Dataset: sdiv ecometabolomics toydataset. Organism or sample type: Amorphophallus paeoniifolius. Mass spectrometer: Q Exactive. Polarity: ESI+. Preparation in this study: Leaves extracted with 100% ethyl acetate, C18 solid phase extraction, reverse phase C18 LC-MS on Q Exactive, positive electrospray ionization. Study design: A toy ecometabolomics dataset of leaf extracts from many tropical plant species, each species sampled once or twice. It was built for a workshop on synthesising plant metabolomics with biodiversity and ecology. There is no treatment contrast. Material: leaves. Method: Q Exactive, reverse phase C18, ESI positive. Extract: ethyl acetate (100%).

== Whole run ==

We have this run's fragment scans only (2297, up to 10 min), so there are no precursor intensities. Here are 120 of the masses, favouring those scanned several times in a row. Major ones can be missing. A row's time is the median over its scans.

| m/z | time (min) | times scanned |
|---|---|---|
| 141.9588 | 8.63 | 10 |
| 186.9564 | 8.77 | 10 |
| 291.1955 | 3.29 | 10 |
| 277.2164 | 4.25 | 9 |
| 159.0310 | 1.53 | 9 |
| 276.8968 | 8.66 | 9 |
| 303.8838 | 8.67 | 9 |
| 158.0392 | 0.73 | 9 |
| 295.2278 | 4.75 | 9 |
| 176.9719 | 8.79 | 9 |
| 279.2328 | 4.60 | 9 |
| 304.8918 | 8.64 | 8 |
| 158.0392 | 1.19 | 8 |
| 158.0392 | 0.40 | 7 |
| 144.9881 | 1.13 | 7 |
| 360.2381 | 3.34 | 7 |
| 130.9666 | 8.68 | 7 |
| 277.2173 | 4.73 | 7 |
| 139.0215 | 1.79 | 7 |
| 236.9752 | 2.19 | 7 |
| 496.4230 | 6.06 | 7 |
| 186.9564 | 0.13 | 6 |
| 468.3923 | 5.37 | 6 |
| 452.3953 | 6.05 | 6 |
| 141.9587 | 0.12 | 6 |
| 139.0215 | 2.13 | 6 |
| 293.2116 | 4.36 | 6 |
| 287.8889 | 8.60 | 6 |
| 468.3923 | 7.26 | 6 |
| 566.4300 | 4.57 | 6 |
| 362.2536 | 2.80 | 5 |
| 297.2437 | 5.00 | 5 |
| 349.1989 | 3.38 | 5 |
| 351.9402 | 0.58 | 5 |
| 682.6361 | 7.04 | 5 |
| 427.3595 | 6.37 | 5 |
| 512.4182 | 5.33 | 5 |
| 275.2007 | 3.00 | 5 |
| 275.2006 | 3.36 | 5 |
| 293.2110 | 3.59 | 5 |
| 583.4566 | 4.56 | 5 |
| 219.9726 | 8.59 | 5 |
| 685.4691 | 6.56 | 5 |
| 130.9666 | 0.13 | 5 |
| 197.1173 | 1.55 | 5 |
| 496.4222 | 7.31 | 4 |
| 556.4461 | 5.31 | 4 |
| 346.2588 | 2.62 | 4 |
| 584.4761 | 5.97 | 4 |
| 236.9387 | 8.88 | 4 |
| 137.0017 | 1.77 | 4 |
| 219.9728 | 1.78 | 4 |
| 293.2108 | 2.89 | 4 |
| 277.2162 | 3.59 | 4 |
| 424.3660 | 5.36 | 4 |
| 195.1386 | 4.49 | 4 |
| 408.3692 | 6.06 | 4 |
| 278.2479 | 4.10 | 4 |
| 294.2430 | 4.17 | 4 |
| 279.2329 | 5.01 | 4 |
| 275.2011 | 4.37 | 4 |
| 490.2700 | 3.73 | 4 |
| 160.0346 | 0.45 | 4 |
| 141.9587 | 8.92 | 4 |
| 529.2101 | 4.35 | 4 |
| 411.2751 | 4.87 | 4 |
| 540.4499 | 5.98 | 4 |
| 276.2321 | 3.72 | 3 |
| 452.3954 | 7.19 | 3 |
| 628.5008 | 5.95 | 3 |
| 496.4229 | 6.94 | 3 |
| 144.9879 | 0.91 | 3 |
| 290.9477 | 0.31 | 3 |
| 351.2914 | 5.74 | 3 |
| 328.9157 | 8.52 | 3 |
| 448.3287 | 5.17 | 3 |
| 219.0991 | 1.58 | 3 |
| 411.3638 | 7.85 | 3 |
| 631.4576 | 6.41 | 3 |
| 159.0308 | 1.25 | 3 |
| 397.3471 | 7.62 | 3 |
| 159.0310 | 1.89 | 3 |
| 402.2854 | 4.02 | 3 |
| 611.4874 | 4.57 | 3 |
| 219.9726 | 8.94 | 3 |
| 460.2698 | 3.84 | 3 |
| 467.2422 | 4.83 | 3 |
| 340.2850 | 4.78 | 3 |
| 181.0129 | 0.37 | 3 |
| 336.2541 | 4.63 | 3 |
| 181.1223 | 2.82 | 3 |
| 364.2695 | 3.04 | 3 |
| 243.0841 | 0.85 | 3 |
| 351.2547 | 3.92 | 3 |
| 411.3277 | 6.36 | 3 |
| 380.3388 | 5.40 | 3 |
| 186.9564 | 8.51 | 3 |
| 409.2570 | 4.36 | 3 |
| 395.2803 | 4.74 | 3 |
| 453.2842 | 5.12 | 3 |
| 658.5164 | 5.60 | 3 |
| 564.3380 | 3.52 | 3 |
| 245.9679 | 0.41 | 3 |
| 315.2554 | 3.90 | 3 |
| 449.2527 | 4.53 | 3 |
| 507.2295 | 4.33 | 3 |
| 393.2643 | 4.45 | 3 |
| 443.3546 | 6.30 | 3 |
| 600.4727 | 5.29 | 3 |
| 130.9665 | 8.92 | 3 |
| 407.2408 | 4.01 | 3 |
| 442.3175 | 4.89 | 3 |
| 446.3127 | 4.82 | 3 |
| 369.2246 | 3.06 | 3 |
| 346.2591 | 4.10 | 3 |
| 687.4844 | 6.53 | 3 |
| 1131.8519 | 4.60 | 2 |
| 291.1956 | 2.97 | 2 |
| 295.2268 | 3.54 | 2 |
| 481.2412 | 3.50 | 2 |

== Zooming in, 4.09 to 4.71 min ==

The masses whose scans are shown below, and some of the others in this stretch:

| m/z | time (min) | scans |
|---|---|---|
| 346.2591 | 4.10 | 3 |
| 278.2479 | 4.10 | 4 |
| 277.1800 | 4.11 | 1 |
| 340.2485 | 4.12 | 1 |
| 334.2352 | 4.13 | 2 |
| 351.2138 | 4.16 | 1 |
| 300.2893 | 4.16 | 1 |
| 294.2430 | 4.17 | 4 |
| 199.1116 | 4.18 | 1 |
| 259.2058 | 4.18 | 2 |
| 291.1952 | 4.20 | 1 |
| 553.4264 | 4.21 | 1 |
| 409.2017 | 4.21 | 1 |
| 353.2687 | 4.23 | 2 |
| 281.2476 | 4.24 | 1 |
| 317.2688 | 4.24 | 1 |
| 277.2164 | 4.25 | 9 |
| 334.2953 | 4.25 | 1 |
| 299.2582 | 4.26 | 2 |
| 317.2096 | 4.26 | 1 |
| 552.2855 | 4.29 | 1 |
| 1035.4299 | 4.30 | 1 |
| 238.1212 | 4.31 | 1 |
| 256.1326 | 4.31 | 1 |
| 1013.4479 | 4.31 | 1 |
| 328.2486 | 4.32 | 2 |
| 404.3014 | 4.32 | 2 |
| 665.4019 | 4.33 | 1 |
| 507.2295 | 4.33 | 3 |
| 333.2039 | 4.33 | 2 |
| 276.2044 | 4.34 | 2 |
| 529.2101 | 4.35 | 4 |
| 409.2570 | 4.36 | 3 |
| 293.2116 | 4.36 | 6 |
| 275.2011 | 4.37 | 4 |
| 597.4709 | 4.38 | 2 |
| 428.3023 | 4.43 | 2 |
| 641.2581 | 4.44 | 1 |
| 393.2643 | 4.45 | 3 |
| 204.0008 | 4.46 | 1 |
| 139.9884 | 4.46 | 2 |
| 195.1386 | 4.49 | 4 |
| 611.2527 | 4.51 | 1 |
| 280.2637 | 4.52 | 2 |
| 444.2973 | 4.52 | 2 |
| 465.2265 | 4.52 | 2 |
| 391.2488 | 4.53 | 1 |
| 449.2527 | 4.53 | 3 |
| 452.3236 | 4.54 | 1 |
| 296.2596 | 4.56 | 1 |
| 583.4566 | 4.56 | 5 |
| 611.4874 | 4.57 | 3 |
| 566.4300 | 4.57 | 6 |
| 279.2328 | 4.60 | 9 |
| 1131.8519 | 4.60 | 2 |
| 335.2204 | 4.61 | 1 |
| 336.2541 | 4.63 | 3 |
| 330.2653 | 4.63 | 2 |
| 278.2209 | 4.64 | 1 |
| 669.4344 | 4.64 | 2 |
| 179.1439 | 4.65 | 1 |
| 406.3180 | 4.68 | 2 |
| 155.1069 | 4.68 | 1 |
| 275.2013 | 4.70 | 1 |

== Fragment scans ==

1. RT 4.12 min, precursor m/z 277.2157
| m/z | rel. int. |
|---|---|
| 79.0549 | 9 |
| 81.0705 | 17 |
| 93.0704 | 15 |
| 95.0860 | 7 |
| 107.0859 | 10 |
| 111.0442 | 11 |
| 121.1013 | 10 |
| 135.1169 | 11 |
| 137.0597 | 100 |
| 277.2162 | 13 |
The ion is C18H29O2+. Class: Fatty Acyls.
Peak formulas, by exact mass: 79.0549 C6H7+; 81.0705 C6H9+; 93.0704 C7H9+; 95.0860 C7H11+; 107.0859 C8H11+; 111.0442 C6H7O2+; 121.1013 C9H13+; 135.1169 C10H15+; 137.0597 C8H9O2+; 277.2162 C18H29O2+ (precursor)

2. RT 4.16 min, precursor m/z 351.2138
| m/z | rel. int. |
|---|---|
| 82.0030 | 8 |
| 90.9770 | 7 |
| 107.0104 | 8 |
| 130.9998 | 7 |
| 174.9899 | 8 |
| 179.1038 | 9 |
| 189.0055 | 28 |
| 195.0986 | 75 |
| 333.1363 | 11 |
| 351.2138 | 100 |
Ion formula probably C18H32NaO5+. This scan alone may not settle the call.
Peak formulas, by exact mass: 107.0104 C4H4NaO2+; 179.1038 C9H16NaO2+; 195.0986 C9H16NaO3+; 351.2138 C18H32NaO5+ (precursor)

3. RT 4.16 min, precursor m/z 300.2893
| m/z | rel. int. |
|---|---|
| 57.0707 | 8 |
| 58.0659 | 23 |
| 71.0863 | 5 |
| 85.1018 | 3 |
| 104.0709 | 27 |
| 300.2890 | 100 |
The ion is C18H38NO2+.
Candidates, with the chance of each: laurcetium, CCCCCCCCCCCC[N+](C)(C)CC(=O)OCC as [M]+ 0.06; carboxymethyl-dimethyl-tetradecylazanium, CCCCCCCCCCCCCC[N+](C)(C)CC(=O)O as [M+H]+ 0.04; something else 0.90
Peak formulas, by exact mass: 57.0707 C4H9+; 58.0659 C3H8N+; 71.0863 C5H11+; 85.1018 C6H13+; 104.0709 C4H10NO2+; 300.2890 C18H38NO2+ (precursor)

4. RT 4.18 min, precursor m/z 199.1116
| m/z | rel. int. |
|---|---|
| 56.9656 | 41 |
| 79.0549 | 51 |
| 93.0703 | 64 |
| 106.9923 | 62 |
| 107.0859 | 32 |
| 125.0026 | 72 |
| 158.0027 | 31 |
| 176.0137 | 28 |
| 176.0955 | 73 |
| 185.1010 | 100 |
Low-mass fragments fit 79.0549 C6H7+. No formula scored well. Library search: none.

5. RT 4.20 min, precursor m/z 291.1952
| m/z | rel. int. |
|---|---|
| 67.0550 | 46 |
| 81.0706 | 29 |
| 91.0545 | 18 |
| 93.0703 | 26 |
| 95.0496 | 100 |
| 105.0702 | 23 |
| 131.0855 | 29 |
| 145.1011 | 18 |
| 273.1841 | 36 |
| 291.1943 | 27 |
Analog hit: FA 18:3;O2 | [M+H-H2O]+ | delta -2.0157 | -H2. That gives C18H27O3+. The link is tentative.
Peak formulas, by exact mass: 67.0550 C5H7+; 81.0706 C6H9+; 91.0545 C7H7+; 93.0703 C7H9+; 95.0496 C6H7O+; 105.0702 C8H9+; 131.0855 C10H11+; 145.1011 C11H13+; 273.1841 C18H25O2+; 291.1943 C18H27O3+ (precursor)

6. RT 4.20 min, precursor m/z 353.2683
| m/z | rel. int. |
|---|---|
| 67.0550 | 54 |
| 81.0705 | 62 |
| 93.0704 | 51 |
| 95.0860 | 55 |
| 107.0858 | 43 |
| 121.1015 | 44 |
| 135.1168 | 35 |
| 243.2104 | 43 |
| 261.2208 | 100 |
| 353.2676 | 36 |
A weak lead: MG 18:3, C21H36O4, [M+H]+.
Peak formulas, by exact mass: 67.0550 C5H7+; 81.0705 C6H9+; 93.0704 C7H9+; 95.0860 C7H11+; 107.0858 C8H11+; 121.1015 C9H13+; 135.1168 C10H15+; 243.2104 C18H27+; 261.2208 C18H29O+; 353.2676 C21H37O4+ (precursor)

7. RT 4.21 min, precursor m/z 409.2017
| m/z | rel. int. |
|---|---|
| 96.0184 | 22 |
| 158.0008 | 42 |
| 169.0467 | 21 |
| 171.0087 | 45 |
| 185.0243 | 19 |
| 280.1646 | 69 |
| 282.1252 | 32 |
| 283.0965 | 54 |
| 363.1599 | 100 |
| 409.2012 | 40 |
C25H29O5+; most likely C25H28O5 as [M+H]+. No structure assigned. This scan alone may not settle the call.
Peak formulas, by exact mass: 283.0965 C17H15O4+; 363.1599 C23H23O4+; 409.2012 C25H29O5+ (precursor)

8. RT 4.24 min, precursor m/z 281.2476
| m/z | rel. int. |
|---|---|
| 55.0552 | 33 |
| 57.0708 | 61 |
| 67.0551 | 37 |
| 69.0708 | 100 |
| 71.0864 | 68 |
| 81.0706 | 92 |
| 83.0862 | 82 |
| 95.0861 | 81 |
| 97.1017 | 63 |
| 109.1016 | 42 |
The ion is C18H33O2+. Class: Fatty Acyls.
Peak formulas, by exact mass: 55.0552 C4H7+; 57.0708 C4H9+; 67.0551 C5H7+; 69.0708 C5H9+; 71.0864 C5H11+; 81.0706 C6H9+; 83.0862 C6H11+; 95.0861 C7H11+; 97.1017 C7H13+; 109.1016 C8H13+

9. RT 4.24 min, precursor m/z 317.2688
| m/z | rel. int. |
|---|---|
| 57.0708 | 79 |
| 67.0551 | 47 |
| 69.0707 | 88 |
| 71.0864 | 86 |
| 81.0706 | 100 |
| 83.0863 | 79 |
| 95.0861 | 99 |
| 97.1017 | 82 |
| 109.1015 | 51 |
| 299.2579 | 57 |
Tentative: 9,10-Dihydroxystearic acid (C18H36O4, [M+H]+), CCCCCCCCC(O)C(O)CCCCCCCC(=O)O, or a close isomer. Shorthand FA 18:0;O2. Chain, branch and double-bond positions are not determined.
Peak formulas, by exact mass: 57.0708 C4H9+; 67.0551 C5H7+; 69.0707 C5H9+; 71.0864 C5H11+; 81.0706 C6H9+; 83.0863 C6H11+; 95.0861 C7H11+; 97.1017 C7H13+; 109.1015 C8H13+

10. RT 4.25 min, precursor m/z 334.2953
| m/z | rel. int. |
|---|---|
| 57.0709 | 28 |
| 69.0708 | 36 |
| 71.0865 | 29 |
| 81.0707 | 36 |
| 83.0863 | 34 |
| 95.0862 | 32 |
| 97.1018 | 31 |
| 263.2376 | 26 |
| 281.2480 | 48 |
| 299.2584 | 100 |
Elutes with scan 9, and the two masses fit one molecule, C18H36O4, as [M+H]+ there and [M+NH4]+ here. The ion is then C18H40NO4+.
Peak formulas, by exact mass: 57.0709 C4H9+; 69.0708 C5H9+; 71.0865 C5H11+; 81.0707 C6H9+; 83.0863 C6H11+; 95.0862 C7H11+; 97.1018 C7H13+; 263.2376 C18H31O+; 281.2480 C18H33O2+; 299.2584 C18H35O3+

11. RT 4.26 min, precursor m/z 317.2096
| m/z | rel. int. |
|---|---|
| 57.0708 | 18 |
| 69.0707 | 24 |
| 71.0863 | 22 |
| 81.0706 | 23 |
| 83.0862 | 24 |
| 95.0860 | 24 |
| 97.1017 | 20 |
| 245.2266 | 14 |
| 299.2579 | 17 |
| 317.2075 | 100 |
Tentative formulas, best first: C20H29O3+ 0.73; C18H30NaO3+ 0.14. Assuming C20H29O3+: fragment formulas: 245.2266 C18H29+, 97.1017 C7H13+, 95.0860 C7H11+, 83.0862 C6H11+, 81.0706 C6H9+, 71.0863 C5H11+, 69.0707 C5H9+, 57.0708 C4H9+. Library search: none.

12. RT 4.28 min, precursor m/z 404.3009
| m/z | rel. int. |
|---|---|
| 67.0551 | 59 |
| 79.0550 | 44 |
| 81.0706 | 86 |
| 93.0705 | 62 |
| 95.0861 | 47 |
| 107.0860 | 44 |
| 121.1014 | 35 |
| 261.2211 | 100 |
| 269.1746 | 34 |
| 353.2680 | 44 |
C21H42NO6+; most likely C21H38O6 as [M+NH4]+. No structure assigned.
Peak formulas, by exact mass: 67.0551 C5H7+; 79.0550 C6H7+; 81.0706 C6H9+; 93.0705 C7H9+; 95.0861 C7H11+; 107.0860 C8H11+; 121.1014 C9H13+; 261.2211 C18H29O+

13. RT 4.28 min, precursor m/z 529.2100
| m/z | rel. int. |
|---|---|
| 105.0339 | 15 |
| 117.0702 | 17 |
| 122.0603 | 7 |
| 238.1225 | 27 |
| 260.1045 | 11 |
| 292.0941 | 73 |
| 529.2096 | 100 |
[M+Na]+, C32H30N2O4, C(=O)(OCC(Cc1ccccc1)NC(=O)c1ccccc1)C(Cc1ccccc1)NC(=O)c1ccccc1, Asperphenamate [level 2]. (Carboxylic acids and derivatives).
Peak formulas, by exact mass: 105.0339 C7H5O+ benzoyl; 117.0702 C9H9+; 122.0603 C7H8NO+ (piece *NC(=O)c1ccccc1); 260.1045 C16H15NNaO+; 292.0941 C16H15NNaO3+; 529.2096 C32H30N2NaO4+ (precursor)

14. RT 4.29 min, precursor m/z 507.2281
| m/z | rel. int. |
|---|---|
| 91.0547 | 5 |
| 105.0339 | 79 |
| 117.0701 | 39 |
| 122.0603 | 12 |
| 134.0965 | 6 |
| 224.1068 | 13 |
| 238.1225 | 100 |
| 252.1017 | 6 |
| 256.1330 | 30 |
Comes out with scan 13, and together they fit one molecule, C32H30N2O4, as [M+Na]+ there and [M+H]+ here. Level 2: Asperphenamate | C32H30N2O4 | [M+H]+ | O=C(NC(COC(=O)C(Cc1ccccc1)NC(=O)c1ccccc1)Cc1ccccc1)c1ccccc1.
Peak formulas, by exact mass: 91.0547 C7H7+ benzyl/tropylium; 105.0339 C7H5O+ benzoyl; 117.0701 C9H9+; 122.0603 C7H8NO+ (piece *NC(=O)c1ccccc1); 134.0965 C9H12N+; 224.1068 C15H14NO+ (piece *C(Cc1ccccc1)NC(=O)c1ccccc1); 238.1225 C16H16NO+ (piece *CC(Cc1ccccc1)NC(=O)c1ccccc1); 252.1017 C16H14NO2+; 256.1330 C16H18NO2+

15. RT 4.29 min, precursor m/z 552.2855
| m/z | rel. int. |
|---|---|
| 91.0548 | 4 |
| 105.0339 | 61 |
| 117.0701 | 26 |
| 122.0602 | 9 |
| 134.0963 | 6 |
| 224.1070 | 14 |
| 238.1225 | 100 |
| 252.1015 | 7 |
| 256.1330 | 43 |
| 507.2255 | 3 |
C34H38N3O4+; most likely C34H34N2O4 as [M+NH4]+. No structure assigned.
Candidates for C34H34N2O4 [M+NH4]+, with the chance of each: O=C(NC(COC(=O)C(CCCc1ccccc1)NC(=O)c1ccccc1)Cc1ccccc1)c1ccccc1 (in silico) 0.14; something else 0.86
Peak formulas, by exact mass: 105.0339 C7H5O+; 117.0701 C9H9+; 122.0602 C7H8NO+; 134.0963 C9H12N+; 224.1070 C15H14NO+; 238.1225 C16H16NO+; 252.1015 C16H14NO2+; 256.1330 C16H18NO2+

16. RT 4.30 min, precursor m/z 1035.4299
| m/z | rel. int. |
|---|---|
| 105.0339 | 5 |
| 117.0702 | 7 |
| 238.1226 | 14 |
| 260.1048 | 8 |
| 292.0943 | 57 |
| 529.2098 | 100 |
Elutes with scan 13, and the two masses fit one molecule, C32H30N2O4, as [M+Na]+ there and [2M+Na]+ here. That would make the ion C64H60N4NaO8+.

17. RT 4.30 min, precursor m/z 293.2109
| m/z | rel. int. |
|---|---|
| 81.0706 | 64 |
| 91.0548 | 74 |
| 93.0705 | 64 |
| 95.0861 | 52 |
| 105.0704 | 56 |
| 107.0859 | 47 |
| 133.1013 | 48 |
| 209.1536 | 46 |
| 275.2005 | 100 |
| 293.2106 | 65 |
The ion is C18H29O3+. This scan alone may not settle the call.
Peak formulas, by exact mass: 81.0706 C6H9+; 91.0548 C7H7+; 93.0705 C7H9+; 95.0861 C7H11+; 105.0704 C8H9+; 107.0859 C8H11+; 133.1013 C10H13+; 209.1536 C13H21O2+; 275.2005 C18H27O2+; 293.2106 C18H29O3+ (precursor)

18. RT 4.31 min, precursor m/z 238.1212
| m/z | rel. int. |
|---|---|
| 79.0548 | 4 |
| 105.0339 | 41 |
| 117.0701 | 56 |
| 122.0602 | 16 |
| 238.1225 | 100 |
[M+H]+ of C16H15NO; best candidate, uncertain: N-(2,3-dihydro-1H-inden-2-yl)benzamide, O=C(NC1Cc2ccccc2C1)c1ccccc1.
Candidates for C16H15NO [M+H]+, with the chance of each: N-(2,3-dihydro-1H-inden-2-yl)benzamide, O=C(NC1Cc2ccccc2C1)c1ccccc1 0.68; something else 0.32
Peak formulas, by exact mass: 79.0548 C6H7+; 105.0339 C7H5O+; 117.0701 C9H9+; 122.0602 C7H8NO+; 238.1225 C16H16NO+ (precursor)

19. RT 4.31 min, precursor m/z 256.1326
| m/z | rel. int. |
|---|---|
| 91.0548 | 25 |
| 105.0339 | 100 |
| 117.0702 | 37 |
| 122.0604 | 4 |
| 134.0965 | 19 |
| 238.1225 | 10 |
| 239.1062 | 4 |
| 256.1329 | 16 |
The ion is C16H18NO2+. Class: Benzene and substituted derivatives.
Peak formulas, by exact mass: 91.0548 C7H7+; 105.0339 C7H5O+; 117.0702 C9H9+; 134.0965 C9H12N+; 238.1225 C16H16NO+; 239.1062 C16H15O2+; 256.1329 C16H18NO2+ (precursor)

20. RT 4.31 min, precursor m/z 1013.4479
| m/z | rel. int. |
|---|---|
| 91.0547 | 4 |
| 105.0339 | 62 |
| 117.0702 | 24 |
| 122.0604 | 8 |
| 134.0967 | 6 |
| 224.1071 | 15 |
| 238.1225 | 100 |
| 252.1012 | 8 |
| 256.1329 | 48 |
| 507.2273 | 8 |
[2M+H]+ of C32H30N2O4; best candidate, uncertain: Asperphenamate, O=C(NC(COC(=O)C(Cc1ccccc1)NC(=O)c1ccccc1)Cc1ccccc1)c1ccccc1. Class: Carboxylic acids and derivatives. This ion alone may not settle the call.
Peak formulas, by exact mass: 105.0339 C7H5O+; 117.0702 C9H9+; 122.0604 C7H8NO+; 134.0967 C9H12N+; 224.1071 C15H14NO+; 238.1225 C16H16NO+; 256.1329 C16H18NO2+

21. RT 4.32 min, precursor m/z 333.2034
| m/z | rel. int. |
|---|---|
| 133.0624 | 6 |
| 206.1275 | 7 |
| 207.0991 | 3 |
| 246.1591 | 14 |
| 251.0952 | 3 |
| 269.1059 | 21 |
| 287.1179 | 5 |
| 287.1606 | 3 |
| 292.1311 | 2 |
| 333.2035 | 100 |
Ion formula probably C18H30NaO4+. This scan alone may not settle the call.
Peak formulas, by exact mass: 133.0624 C7H10NaO+; 207.0991 C10H16NaO3+; 287.1606 C16H24NaO3+; 333.2035 C18H30NaO4+ (precursor)

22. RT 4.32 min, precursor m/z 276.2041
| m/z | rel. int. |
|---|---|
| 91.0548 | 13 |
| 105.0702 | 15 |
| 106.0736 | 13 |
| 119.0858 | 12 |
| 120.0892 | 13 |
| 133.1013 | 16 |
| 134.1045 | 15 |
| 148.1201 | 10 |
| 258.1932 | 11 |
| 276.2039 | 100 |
The ion is C18H27O2+. What was isolated is the M+1 isotope of that ion.

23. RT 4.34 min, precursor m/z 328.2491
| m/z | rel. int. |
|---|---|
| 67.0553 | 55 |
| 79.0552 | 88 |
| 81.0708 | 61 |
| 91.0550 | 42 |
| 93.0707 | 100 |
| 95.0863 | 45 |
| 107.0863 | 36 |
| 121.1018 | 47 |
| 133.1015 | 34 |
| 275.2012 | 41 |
C18H34NO4+; most likely C18H30O4 as [M+NH4]+. No structure assigned.
Peak formulas, by exact mass: 67.0553 C5H7+; 79.0552 C6H7+; 81.0708 C6H9+; 91.0550 C7H7+; 93.0707 C7H9+; 95.0863 C7H11+; 107.0863 C8H11+; 121.1018 C9H13+; 133.1015 C10H13+; 275.2012 C18H27O2+

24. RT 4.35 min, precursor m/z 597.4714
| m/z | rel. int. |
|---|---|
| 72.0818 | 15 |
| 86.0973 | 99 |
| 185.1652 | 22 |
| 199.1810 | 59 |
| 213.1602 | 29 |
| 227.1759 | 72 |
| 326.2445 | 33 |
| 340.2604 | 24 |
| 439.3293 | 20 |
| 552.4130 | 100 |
Precursor loses C2H7N to 552.4130. Low-mass fragments fit 86.0973 C5H12N+, 72.0818 C4H10N+. Often a marker: 86.0973 (leucine or isoleucine immonium); isomers are possible. No formula scored well. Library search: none.

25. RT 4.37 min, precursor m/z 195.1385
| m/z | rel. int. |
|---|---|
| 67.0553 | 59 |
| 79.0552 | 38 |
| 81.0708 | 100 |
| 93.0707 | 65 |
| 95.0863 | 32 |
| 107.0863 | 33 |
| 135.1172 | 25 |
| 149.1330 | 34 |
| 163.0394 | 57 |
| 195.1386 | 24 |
The ion is C12H19O2+.
Peak formulas, by exact mass: 67.0553 C5H7+; 79.0552 C6H7+; 81.0708 C6H9+; 93.0707 C7H9+; 95.0863 C7H11+; 107.0863 C8H11+; 135.1172 C10H15+; 149.1330 C11H17+; 195.1386 C12H19O2+ (precursor)

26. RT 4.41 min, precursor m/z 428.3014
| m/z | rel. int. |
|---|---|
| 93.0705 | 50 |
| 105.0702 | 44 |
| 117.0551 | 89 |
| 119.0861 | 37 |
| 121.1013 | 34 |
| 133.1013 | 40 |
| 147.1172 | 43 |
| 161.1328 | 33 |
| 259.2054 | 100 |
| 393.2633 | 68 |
Precursor loses H2O + NH3 to 393.2633. Low-mass fragments fit 119.0861 C9H11+, 117.0551 C5H9O3+, 93.0705 C7H9+. No formula scored well. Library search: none.

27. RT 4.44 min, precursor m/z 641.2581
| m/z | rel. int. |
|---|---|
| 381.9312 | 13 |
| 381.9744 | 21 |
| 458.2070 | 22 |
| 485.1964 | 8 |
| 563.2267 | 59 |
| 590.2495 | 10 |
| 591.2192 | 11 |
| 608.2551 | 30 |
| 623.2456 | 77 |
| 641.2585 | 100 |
Precursor loses H2O to 623.2456. Tentative formulas, best first: C29H41N2O14+ 0.39. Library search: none.

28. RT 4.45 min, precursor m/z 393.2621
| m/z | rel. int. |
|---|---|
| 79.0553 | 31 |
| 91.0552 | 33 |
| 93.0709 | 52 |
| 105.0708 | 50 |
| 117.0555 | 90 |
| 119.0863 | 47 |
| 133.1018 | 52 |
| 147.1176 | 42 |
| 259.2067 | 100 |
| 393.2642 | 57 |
The ion is C23H37O5+.
Peak formulas, by exact mass: 79.0553 C6H7+; 91.0552 C7H7+; 93.0709 C7H9+; 105.0708 C8H9+; 117.0555 C5H9O3+; 119.0863 C9H11+; 133.1018 C10H13+; 147.1176 C11H15+; 259.2067 C18H27O+; 393.2642 C23H37O5+ (precursor)

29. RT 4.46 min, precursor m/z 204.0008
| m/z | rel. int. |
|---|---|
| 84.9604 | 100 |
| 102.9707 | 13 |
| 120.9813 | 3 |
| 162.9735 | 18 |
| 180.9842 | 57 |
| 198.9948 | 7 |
Reads as inorganic or metal-containing ion.

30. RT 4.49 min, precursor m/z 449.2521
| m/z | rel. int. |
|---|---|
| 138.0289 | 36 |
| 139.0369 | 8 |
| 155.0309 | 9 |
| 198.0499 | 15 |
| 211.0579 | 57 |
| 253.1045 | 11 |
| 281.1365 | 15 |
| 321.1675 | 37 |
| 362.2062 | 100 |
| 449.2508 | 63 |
C23H38NaO7+; most likely C23H38O7 as [M+Na]+. No structure assigned. This scan alone may not settle the call.
Peak formulas, by exact mass: 139.0369 C5H8NaO3+; 155.0309 C5H8NaO4+; 211.0579 C8H12NaO5+; 253.1045 C11H18NaO5+; 281.1365 C13H22NaO5+; 321.1675 C16H26NaO5+; 449.2508 C23H38NaO7+ (precursor)

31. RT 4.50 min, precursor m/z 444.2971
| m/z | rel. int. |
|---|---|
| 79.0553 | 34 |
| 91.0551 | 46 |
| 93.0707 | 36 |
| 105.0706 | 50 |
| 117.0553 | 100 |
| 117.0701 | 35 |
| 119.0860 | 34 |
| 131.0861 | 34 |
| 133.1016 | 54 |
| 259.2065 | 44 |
Elutes with scan 30, and together they fit one molecule, C23H38O7, as [M+Na]+ there and [M+NH4]+ here. That would make the ion C23H42NO7+.
Peak formulas, by exact mass: 79.0553 C6H7+; 91.0551 C7H7+; 93.0707 C7H9+; 105.0706 C8H9+; 117.0553 C5H9O3+; 117.0701 C9H9+; 119.0860 C9H11+; 131.0861 C10H11+; 133.1016 C10H13+

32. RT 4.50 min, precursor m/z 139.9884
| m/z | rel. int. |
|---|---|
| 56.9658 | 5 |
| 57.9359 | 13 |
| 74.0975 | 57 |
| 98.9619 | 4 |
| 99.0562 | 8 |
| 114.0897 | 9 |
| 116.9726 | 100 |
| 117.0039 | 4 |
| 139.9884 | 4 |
Reads as inorganic or metal-containing ion. This scan alone may not settle the call.

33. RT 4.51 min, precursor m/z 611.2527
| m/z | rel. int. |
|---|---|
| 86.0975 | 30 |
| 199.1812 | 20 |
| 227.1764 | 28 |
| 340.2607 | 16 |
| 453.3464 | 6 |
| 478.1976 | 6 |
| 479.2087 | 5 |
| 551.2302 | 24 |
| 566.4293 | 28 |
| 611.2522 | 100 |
Precursor loses C2H4O2 to 551.2302, C5H8O4 to 479.2087. Low-mass fragments fit 86.0975 C5H12N+. Often a marker: 86.0975 (leucine or isoleucine immonium); isomers are possible. No formula scored well. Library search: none.

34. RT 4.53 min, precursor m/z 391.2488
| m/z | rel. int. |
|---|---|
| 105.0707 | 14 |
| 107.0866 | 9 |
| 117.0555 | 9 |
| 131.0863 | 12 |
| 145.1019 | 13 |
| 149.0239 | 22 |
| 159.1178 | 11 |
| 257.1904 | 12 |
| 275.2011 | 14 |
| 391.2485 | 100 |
C21H36NaO5+; most likely C21H36O5 as [M+Na]+. No structure assigned. This scan alone may not settle the call.
Peak formulas, by exact mass: 105.0707 C8H9+; 107.0866 C8H11+; 117.0555 C5H9O3+; 131.0863 C10H11+; 145.1019 C11H13+; 149.0239 C8H5O3+; 159.1178 C12H15+; 391.2485 C21H36NaO5+ (precursor)

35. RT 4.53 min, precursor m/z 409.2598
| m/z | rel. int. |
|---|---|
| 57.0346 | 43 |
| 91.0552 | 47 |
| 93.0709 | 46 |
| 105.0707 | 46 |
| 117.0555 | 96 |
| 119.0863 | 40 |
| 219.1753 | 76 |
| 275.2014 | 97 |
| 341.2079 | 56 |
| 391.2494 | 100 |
This mass peaks at the same time as that of scan 12, and together they fit one molecule, C21H38O6, as [M+NH4]+ there and [M+Na]+ here. From this scan alone: Ion formula probably C23H37O6+.
Peak formulas, by exact mass: 57.0346 C3H5O+; 91.0552 C7H7+; 93.0709 C7H9+; 105.0707 C8H9+; 117.0555 C5H9O3+; 119.0863 C9H11+; 219.1753 C15H23O+; 275.2014 C18H27O2+; 391.2494 C23H35O5+

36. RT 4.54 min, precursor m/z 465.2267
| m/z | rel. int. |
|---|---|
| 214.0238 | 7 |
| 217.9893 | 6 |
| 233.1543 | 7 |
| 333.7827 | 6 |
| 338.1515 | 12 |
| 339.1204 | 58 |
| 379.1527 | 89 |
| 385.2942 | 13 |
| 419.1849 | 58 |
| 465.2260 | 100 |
Appears at about the same time as scan 30, and the two masses fit one molecule, C23H38O7, as [M+Na]+ there and [M+K]+ here. Without that clue: Ion formula probably C26H34NaO6+. This scan alone may not settle the call.
Candidates for C26H34O6 [M+Na]+, with the chance of each: CCOC(=O)COc1ccc(C(CC)C(CC)c2ccc(OCC(=O)OCC)cc2)cc1 0.22; something else 0.78
Peak formulas, by exact mass: 339.1204 C18H20NaO5+; 419.1849 C24H28NaO5+; 465.2260 C26H34NaO6+ (precursor)

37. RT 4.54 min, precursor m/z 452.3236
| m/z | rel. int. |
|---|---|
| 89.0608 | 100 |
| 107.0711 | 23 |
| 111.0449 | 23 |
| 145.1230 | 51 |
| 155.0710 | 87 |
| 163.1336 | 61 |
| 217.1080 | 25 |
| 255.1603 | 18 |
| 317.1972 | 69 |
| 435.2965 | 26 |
Likely Bis[2-(2-butoxyethoxy)ethyl] hexandioate, CCCCOCCOCCOC(=O)CCCCC(=O)OCCOCCOCCCC (C22H42O8, [M+NH4]+).
Candidates for C22H42O8 [M+NH4]+, with the chance of each: Bis[2-(2-butoxyethoxy)ethyl] hexandioate, CCCCOCCOCCOC(=O)CCCCC(=O)OCCOCCOCCCC 0.71; bis[2-(2-butoxyethoxy)ethyl] 2-propylpropanedioate, CCCCOCCOCCOC(=O)C(CCC)C(=O)OCCOCCOCCCC 0.03; something else 0.26
Peak formulas, by exact mass: 89.0608 C4H9O2+; 107.0711 C4H11O3+; 111.0449 C6H7O2+; 145.1230 C8H17O2+ (piece *CCOCCOCCCC); 155.0710 C8H11O3+; 163.1336 C8H19O3+ (piece *OCCOCCOCCCC); 217.1080 C10H17O5+; 435.2965 C22H43O8+

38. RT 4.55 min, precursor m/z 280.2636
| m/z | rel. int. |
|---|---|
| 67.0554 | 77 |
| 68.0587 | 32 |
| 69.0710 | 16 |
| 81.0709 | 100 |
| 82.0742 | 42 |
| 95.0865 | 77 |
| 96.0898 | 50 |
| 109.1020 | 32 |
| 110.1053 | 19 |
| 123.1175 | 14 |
Ion formula probably C18H34NO+.
Peak formulas, by exact mass: 67.0554 C5H7+; 69.0710 C5H9+; 81.0709 C6H9+; 95.0865 C7H11+; 109.1020 C8H13+; 123.1175 C9H15+

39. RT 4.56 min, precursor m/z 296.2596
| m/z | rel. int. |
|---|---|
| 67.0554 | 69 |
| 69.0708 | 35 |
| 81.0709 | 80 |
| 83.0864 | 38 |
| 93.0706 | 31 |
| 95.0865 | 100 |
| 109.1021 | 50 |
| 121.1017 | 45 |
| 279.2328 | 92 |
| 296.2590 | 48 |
The ion is C18H34NO2+.
Peak formulas, by exact mass: 67.0554 C5H7+; 69.0708 C5H9+; 81.0709 C6H9+; 83.0864 C6H11+; 93.0706 C7H9+; 95.0865 C7H11+; 109.1021 C8H13+; 121.1017 C9H13+; 279.2328 C18H31O2+; 296.2590 C18H34NO2+ (precursor)

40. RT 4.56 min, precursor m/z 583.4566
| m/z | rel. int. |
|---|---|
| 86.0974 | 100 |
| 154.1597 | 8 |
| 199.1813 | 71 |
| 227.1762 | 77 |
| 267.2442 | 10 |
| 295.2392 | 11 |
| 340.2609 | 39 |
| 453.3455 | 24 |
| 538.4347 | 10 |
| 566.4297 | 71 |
Ion formula probably C30H59N6O5+.
Candidates for C30H55N5O5 [M+NH4]+, with the chance of each: Viscumamide, CCC(C)C1NC(=O)C(CC(C)C)NC(=O)C(C(C)CC)NC(=O)C(CC(C)C)NC(=O)C(CC(C)C)NC1=O 0.15; CC(C)CC1NC(=O)C(CC(C)C)NC(=O)C(CC(C)C)NC(=O)C(CC(C)C)NC(=O)C(CC(C)C)NC1=O 0.05; something else 0.80
Peak formulas, by exact mass: 86.0974 C5H12N+; 154.1597 C10H20N+; 199.1813 C11H23N2O+; 227.1762 C12H23N2O2+; 267.2442 C16H31N2O+; 295.2392 C17H31N2O2+; 340.2609 C18H34N3O3+; 538.4347 C29H56N5O4+; 566.4297 C30H56N5O5+

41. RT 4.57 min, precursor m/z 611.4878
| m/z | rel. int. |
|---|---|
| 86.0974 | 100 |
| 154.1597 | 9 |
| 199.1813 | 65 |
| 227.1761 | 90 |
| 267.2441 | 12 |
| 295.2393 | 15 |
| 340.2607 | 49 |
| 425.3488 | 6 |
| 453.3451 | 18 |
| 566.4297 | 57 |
Precursor loses C2H7N to 566.4297. Low-mass fragments fit 154.1597 C10H20N+, 86.0974 C5H12N+. Often a marker: 86.0974 (leucine or isoleucine immonium); isomers are possible. No formula scored well. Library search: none.

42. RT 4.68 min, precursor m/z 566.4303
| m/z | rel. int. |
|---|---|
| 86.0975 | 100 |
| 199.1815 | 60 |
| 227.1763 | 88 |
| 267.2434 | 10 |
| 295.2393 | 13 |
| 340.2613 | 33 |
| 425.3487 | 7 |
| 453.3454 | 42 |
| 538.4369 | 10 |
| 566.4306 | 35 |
C30H56N5O5+; most likely C30H55N5O5 as [M+H]+. No structure assigned. Class: Carboxylic acids and derivatives.
Candidates for C30H55N5O5 [M+H]+, with the chance of each: CC(C)CC1NC(=O)C(CC(C)C)NC(=O)C(CC(C)C)NC(=O)C(CC(C)C)NC(=O)C(CC(C)C)NC1=O 0.19; Viscumamide, CCC(C)C1NC(=O)C(CC(C)C)NC(=O)C(C(C)CC)NC(=O)C(CC(C)C)NC(=O)C(CC(C)C)NC1=O 0.13; Clavatustide C, CCC(C)C1NC(=O)C(CC(C)C)NC(=O)C(CC(C)C)NC(=O)C(CC(C)C)NC(=O)C(C(C)CC)NC1=O 0.07; Cyclo-(L-Ile-Leu-Leu-Leu-Leu), CCC(C)C1NC(=O)C(CC(C)C)NC(=O)C(CC(C)C)NC(=O)C(CC(C)C)NC(=O)C(CC(C)C)NC1=O 0.07; something else 0.54
Peak formulas, by exact mass: 86.0975 C5H12N+; 199.1815 C11H23N2O+; 227.1763 C12H23N2O2+; 267.2434 C16H31N2O+; 295.2393 C17H31N2O2+; 340.2613 C18H34N3O3+; 425.3487 C23H45N4O3+; 538.4369 C29H56N5O4+; 566.4306 C30H56N5O5+ (precursor)

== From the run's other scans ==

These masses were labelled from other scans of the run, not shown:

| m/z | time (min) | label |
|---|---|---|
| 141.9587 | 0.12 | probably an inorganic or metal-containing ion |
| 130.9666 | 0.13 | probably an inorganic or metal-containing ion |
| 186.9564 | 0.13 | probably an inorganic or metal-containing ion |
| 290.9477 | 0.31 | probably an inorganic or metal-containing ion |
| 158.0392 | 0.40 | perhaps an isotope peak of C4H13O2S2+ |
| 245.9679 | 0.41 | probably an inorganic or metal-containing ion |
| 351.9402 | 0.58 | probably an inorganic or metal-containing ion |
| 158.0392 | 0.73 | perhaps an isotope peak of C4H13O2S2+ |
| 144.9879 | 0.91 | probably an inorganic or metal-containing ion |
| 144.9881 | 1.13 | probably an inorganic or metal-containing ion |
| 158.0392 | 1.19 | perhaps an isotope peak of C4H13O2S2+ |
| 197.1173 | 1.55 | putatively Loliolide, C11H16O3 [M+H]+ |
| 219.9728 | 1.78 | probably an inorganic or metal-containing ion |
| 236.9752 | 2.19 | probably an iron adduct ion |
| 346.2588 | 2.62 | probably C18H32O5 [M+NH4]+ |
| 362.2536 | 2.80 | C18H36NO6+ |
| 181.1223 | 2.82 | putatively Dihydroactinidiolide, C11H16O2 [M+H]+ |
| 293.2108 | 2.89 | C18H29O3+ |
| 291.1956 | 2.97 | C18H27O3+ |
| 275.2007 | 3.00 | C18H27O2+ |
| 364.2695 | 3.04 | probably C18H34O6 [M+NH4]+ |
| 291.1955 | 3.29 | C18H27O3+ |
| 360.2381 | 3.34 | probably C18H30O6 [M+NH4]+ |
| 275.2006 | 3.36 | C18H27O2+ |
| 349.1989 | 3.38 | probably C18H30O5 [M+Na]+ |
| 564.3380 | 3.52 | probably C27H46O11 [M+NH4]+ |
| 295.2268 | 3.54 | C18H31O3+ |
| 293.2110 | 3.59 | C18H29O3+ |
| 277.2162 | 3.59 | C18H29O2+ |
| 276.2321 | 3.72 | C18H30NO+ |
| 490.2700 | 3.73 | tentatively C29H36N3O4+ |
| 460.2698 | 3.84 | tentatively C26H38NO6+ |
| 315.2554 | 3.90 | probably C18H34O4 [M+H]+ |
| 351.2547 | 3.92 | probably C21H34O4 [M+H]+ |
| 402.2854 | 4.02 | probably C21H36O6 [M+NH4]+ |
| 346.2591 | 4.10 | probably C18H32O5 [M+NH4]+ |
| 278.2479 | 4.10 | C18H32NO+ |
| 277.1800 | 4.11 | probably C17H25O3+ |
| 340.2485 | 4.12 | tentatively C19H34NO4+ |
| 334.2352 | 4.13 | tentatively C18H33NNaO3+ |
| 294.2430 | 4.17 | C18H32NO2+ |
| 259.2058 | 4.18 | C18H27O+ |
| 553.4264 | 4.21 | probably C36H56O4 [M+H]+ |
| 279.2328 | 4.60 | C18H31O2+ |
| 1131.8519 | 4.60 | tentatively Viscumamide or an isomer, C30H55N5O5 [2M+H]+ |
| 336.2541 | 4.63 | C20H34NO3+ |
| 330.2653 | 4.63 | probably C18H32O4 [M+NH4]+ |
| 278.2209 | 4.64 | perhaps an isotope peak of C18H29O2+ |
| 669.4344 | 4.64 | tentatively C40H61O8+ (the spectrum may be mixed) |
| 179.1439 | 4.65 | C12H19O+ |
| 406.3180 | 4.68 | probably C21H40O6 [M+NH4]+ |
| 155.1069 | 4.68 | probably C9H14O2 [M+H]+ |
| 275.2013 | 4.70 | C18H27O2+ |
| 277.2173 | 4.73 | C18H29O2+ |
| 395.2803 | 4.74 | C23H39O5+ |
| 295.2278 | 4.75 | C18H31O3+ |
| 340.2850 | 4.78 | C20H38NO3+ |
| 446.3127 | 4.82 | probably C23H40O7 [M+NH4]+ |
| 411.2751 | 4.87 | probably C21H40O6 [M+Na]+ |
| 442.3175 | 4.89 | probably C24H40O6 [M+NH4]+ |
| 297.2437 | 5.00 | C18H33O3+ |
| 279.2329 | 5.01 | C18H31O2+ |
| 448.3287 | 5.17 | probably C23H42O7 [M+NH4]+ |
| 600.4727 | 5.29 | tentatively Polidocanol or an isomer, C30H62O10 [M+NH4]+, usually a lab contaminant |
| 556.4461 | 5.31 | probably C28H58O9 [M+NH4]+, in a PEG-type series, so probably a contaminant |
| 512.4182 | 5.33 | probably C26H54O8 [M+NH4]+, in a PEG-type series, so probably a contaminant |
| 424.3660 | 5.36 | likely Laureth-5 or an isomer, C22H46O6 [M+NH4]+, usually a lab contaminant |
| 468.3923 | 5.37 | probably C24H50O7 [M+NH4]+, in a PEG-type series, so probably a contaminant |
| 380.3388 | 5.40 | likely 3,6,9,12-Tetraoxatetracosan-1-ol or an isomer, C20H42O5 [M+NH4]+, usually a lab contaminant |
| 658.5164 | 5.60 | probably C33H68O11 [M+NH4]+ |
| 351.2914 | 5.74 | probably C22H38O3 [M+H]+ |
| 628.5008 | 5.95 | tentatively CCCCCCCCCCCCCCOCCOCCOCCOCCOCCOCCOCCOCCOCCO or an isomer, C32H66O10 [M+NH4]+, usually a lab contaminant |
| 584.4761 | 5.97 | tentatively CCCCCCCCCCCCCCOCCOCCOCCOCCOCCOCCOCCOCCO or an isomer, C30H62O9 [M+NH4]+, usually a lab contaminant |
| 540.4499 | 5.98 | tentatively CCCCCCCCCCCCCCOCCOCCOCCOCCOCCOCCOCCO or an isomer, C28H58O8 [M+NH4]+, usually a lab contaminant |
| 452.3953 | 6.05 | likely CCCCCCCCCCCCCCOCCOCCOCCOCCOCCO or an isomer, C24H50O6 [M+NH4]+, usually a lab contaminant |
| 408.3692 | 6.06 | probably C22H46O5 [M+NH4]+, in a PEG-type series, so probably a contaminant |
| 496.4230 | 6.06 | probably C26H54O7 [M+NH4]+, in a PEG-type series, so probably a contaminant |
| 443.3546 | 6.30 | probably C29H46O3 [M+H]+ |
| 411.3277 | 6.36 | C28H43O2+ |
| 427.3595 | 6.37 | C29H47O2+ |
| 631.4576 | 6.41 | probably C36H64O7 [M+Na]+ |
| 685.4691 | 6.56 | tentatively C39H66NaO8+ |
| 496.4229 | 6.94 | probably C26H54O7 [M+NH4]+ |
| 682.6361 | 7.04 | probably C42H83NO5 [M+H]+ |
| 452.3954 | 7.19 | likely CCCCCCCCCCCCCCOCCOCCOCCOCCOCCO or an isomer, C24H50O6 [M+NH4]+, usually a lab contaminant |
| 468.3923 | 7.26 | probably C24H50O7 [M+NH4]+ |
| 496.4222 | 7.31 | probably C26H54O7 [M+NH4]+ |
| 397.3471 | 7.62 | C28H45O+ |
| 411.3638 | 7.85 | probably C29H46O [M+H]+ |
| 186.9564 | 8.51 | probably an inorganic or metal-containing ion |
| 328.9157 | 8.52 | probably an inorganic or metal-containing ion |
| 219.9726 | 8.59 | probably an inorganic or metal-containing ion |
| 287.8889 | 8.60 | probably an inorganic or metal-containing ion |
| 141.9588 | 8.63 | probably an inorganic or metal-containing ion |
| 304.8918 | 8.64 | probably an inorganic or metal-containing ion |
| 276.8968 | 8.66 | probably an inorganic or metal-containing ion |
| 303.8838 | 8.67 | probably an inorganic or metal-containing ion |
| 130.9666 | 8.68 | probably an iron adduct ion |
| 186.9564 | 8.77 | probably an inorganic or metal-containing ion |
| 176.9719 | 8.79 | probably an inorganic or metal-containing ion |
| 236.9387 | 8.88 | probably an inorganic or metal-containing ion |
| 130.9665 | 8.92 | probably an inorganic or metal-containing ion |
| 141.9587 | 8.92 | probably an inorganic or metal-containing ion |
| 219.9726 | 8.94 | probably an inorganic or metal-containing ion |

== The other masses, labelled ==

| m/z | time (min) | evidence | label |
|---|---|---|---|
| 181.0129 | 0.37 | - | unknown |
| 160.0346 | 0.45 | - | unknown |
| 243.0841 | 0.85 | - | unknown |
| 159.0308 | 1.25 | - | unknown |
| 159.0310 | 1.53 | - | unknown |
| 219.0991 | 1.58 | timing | probably [M+Na]+ of the molecule that gives 197.1173 (putatively Loliolide) |
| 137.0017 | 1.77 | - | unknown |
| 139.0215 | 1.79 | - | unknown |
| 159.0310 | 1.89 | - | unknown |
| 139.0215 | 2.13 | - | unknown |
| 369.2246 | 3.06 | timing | probably [M+Na]+ of the molecule that gives 364.2695 (C18H34O6) |
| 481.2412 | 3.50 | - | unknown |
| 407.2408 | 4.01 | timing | probably [M+Na]+ of the molecule that gives 402.2854 (C21H36O6) |
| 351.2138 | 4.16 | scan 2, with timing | probably [M+Na]+ of the molecule that gives 346.2591 (C18H32O5) |
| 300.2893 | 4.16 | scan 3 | C18H38NO2+ |
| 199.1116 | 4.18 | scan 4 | unknown |
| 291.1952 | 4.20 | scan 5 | C18H27O3+ |
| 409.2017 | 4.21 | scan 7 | probably C25H28O5 [M+H]+ |
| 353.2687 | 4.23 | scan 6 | tentatively MG 18:3, C21H36O4 [M+H]+ |
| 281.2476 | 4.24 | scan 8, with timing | probably [M+H-2H2O]+ of the molecule that gives 317.2688 (tentatively 9,10-Dihydroxystearic acid or an isomer) |
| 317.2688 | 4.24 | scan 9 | tentatively 9,10-Dihydroxystearic acid or an isomer, C18H36O4 [M+H]+ |
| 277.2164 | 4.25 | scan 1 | C18H29O2+ |
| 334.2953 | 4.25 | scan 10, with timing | probably [M+NH4]+ of the molecule that gives 317.2688 (tentatively 9,10-Dihydroxystearic acid or an isomer) |
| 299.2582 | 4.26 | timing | probably [M+H-H2O]+ of the molecule that gives 317.2688 (tentatively 9,10-Dihydroxystearic acid or an isomer) |
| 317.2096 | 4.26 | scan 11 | unknown |
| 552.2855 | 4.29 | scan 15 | probably C34H34N2O4 [M+NH4]+ |
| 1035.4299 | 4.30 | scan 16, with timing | probably [2M+Na]+ of the molecule that gives 507.2295 (putatively Asperphenamate) |
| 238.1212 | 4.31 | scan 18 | tentatively N-(2,3-dihydro-1H-inden-2-yl)benzamide, C16H15NO [M+H]+ |
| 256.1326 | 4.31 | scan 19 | C16H18NO2+ |
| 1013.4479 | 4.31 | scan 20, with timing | probably [2M+H]+ of the molecule that gives 507.2295 (putatively Asperphenamate) |
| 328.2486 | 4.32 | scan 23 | probably C18H30O4 [M+NH4]+ |
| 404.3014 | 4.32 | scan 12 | probably C21H38O6 [M+NH4]+ |
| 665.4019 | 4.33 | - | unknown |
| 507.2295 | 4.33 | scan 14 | putatively Asperphenamate, C32H30N2O4 [M+H]+ |
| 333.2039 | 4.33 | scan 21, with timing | probably [M+Na]+ of the molecule that gives 328.2486 (C18H30O4) |
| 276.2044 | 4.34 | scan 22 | perhaps an isotope peak of C18H27O2+ |
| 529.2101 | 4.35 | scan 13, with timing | probably [M+Na]+ of the molecule that gives 507.2295 (putatively Asperphenamate) |
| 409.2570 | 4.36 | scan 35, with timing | tentatively C23H37O6+, though it may just be [M+Na]+ of the molecule that gives 404.3014 (C21H38O6) |
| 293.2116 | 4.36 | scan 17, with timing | probably [M+H-H2O]+ of the molecule that gives 328.2486 (C18H30O4) |
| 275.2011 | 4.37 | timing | probably [M+H-2H2O]+ of the molecule that gives 328.2486 (C18H30O4) |
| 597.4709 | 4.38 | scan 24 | unknown |
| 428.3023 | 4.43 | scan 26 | unknown |
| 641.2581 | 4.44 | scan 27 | unknown |
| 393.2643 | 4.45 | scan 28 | C23H37O5+ |
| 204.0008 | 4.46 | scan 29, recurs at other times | probably an inorganic or metal-containing ion (perhaps background, or a peak's tail) |
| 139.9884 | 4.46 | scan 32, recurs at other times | probably an inorganic or metal-containing ion (perhaps background, or a peak's tail) |
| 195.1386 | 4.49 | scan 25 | C12H19O2+ |
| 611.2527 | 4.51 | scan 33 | unknown |
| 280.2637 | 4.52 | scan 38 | tentatively C18H34NO+ |
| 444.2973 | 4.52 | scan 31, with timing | probably [M+NH4]+ of the molecule that gives 449.2527 (C23H38O7) |
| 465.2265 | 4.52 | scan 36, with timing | tentatively C26H34NaO6+, though it may just be [M+K]+ of the molecule that gives 449.2527 (C23H38O7) |
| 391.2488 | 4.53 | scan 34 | probably C21H36O5 [M+Na]+ |
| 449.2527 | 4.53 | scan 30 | probably C23H38O7 [M+Na]+ |
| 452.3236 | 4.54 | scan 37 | likely Bis[2-(2-butoxyethoxy)ethyl] hexandioate, C22H42O8 [M+NH4]+, usually a lab contaminant |
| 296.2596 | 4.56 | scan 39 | C18H34NO2+ |
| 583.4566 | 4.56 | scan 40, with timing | probably [M+NH4]+ of the molecule that gives 1131.8519 (tentatively Viscumamide or an isomer) |
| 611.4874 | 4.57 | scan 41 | unknown |
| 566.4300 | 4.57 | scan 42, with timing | probably [M+H]+ of the molecule that gives 1131.8519 (tentatively Viscumamide or an isomer) |
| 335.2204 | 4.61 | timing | probably [M+Na]+ of the molecule that gives 330.2653 (C18H32O4) |
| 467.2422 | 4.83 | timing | probably [M+K]+ of the molecule that gives 446.3127 (C23H40O7) |
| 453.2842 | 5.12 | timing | probably [M+Na]+ of the molecule that gives 448.3287 (C23H42O7) |
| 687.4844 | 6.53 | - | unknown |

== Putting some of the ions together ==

- At 1.55 min, 2 masses probably come from one molecule, putatively Loliolide (C11H16O3): 197.1173 [M+H]+ and 219.0991 [M+Na]+.
- At 3.04 min, 2 masses probably come from one molecule, C18H34O6: 364.2695 [M+NH4]+ and 369.2246 [M+Na]+.
- At 4.02 min, 2 masses probably come from one molecule, C21H36O6: 402.2854 [M+NH4]+ and 407.2408 [M+Na]+.
- At 4.10 min, 2 masses probably come from one molecule, C18H32O5: 346.2591 [M+NH4]+ and 351.2138 [M+Na]+.
- At 4.24 min, 4 masses probably come from one molecule, tentatively 9,10-Dihydroxystearic acid or an isomer (C18H36O4): 317.2688 [M+H]+, 334.2953 [M+NH4]+, 299.2582 [M+H-H2O]+ and 281.2476 [M+H-2H2O]+.
- At 4.32 min, 4 masses probably come from one molecule, C18H30O4: 328.2486 [M+NH4]+, 333.2039 [M+Na]+, 293.2116 [M+H-H2O]+ and 275.2011 [M+H-2H2O]+.
- At 4.33 min, 4 masses probably come from one molecule, putatively Asperphenamate (C32H30N2O4): 507.2295 [M+H]+, 529.2101 [M+Na]+, 1013.4479 [2M+H]+ and 1035.4299 [2M+Na]+.
- At 4.53 min, 2 masses probably come from one molecule, C23H38O7: 449.2527 [M+Na]+ and 444.2973 [M+NH4]+.
- At 4.60 min, 3 masses probably come from one molecule, tentatively Viscumamide or an isomer (C30H55N5O5): 1131.8519 [2M+H]+, 566.4300 [M+H]+ and 583.4566 [M+NH4]+.
- At 4.63 min, 2 masses probably come from one molecule, C18H32O4: 330.2653 [M+NH4]+ and 335.2204 [M+Na]+.
- At 4.82 min, 2 masses probably come from one molecule, C23H40O7: 446.3127 [M+NH4]+ and 467.2422 [M+K]+.
- At 5.17 min, 2 masses probably come from one molecule, C23H42O7: 448.3287 [M+NH4]+ and 453.2842 [M+Na]+.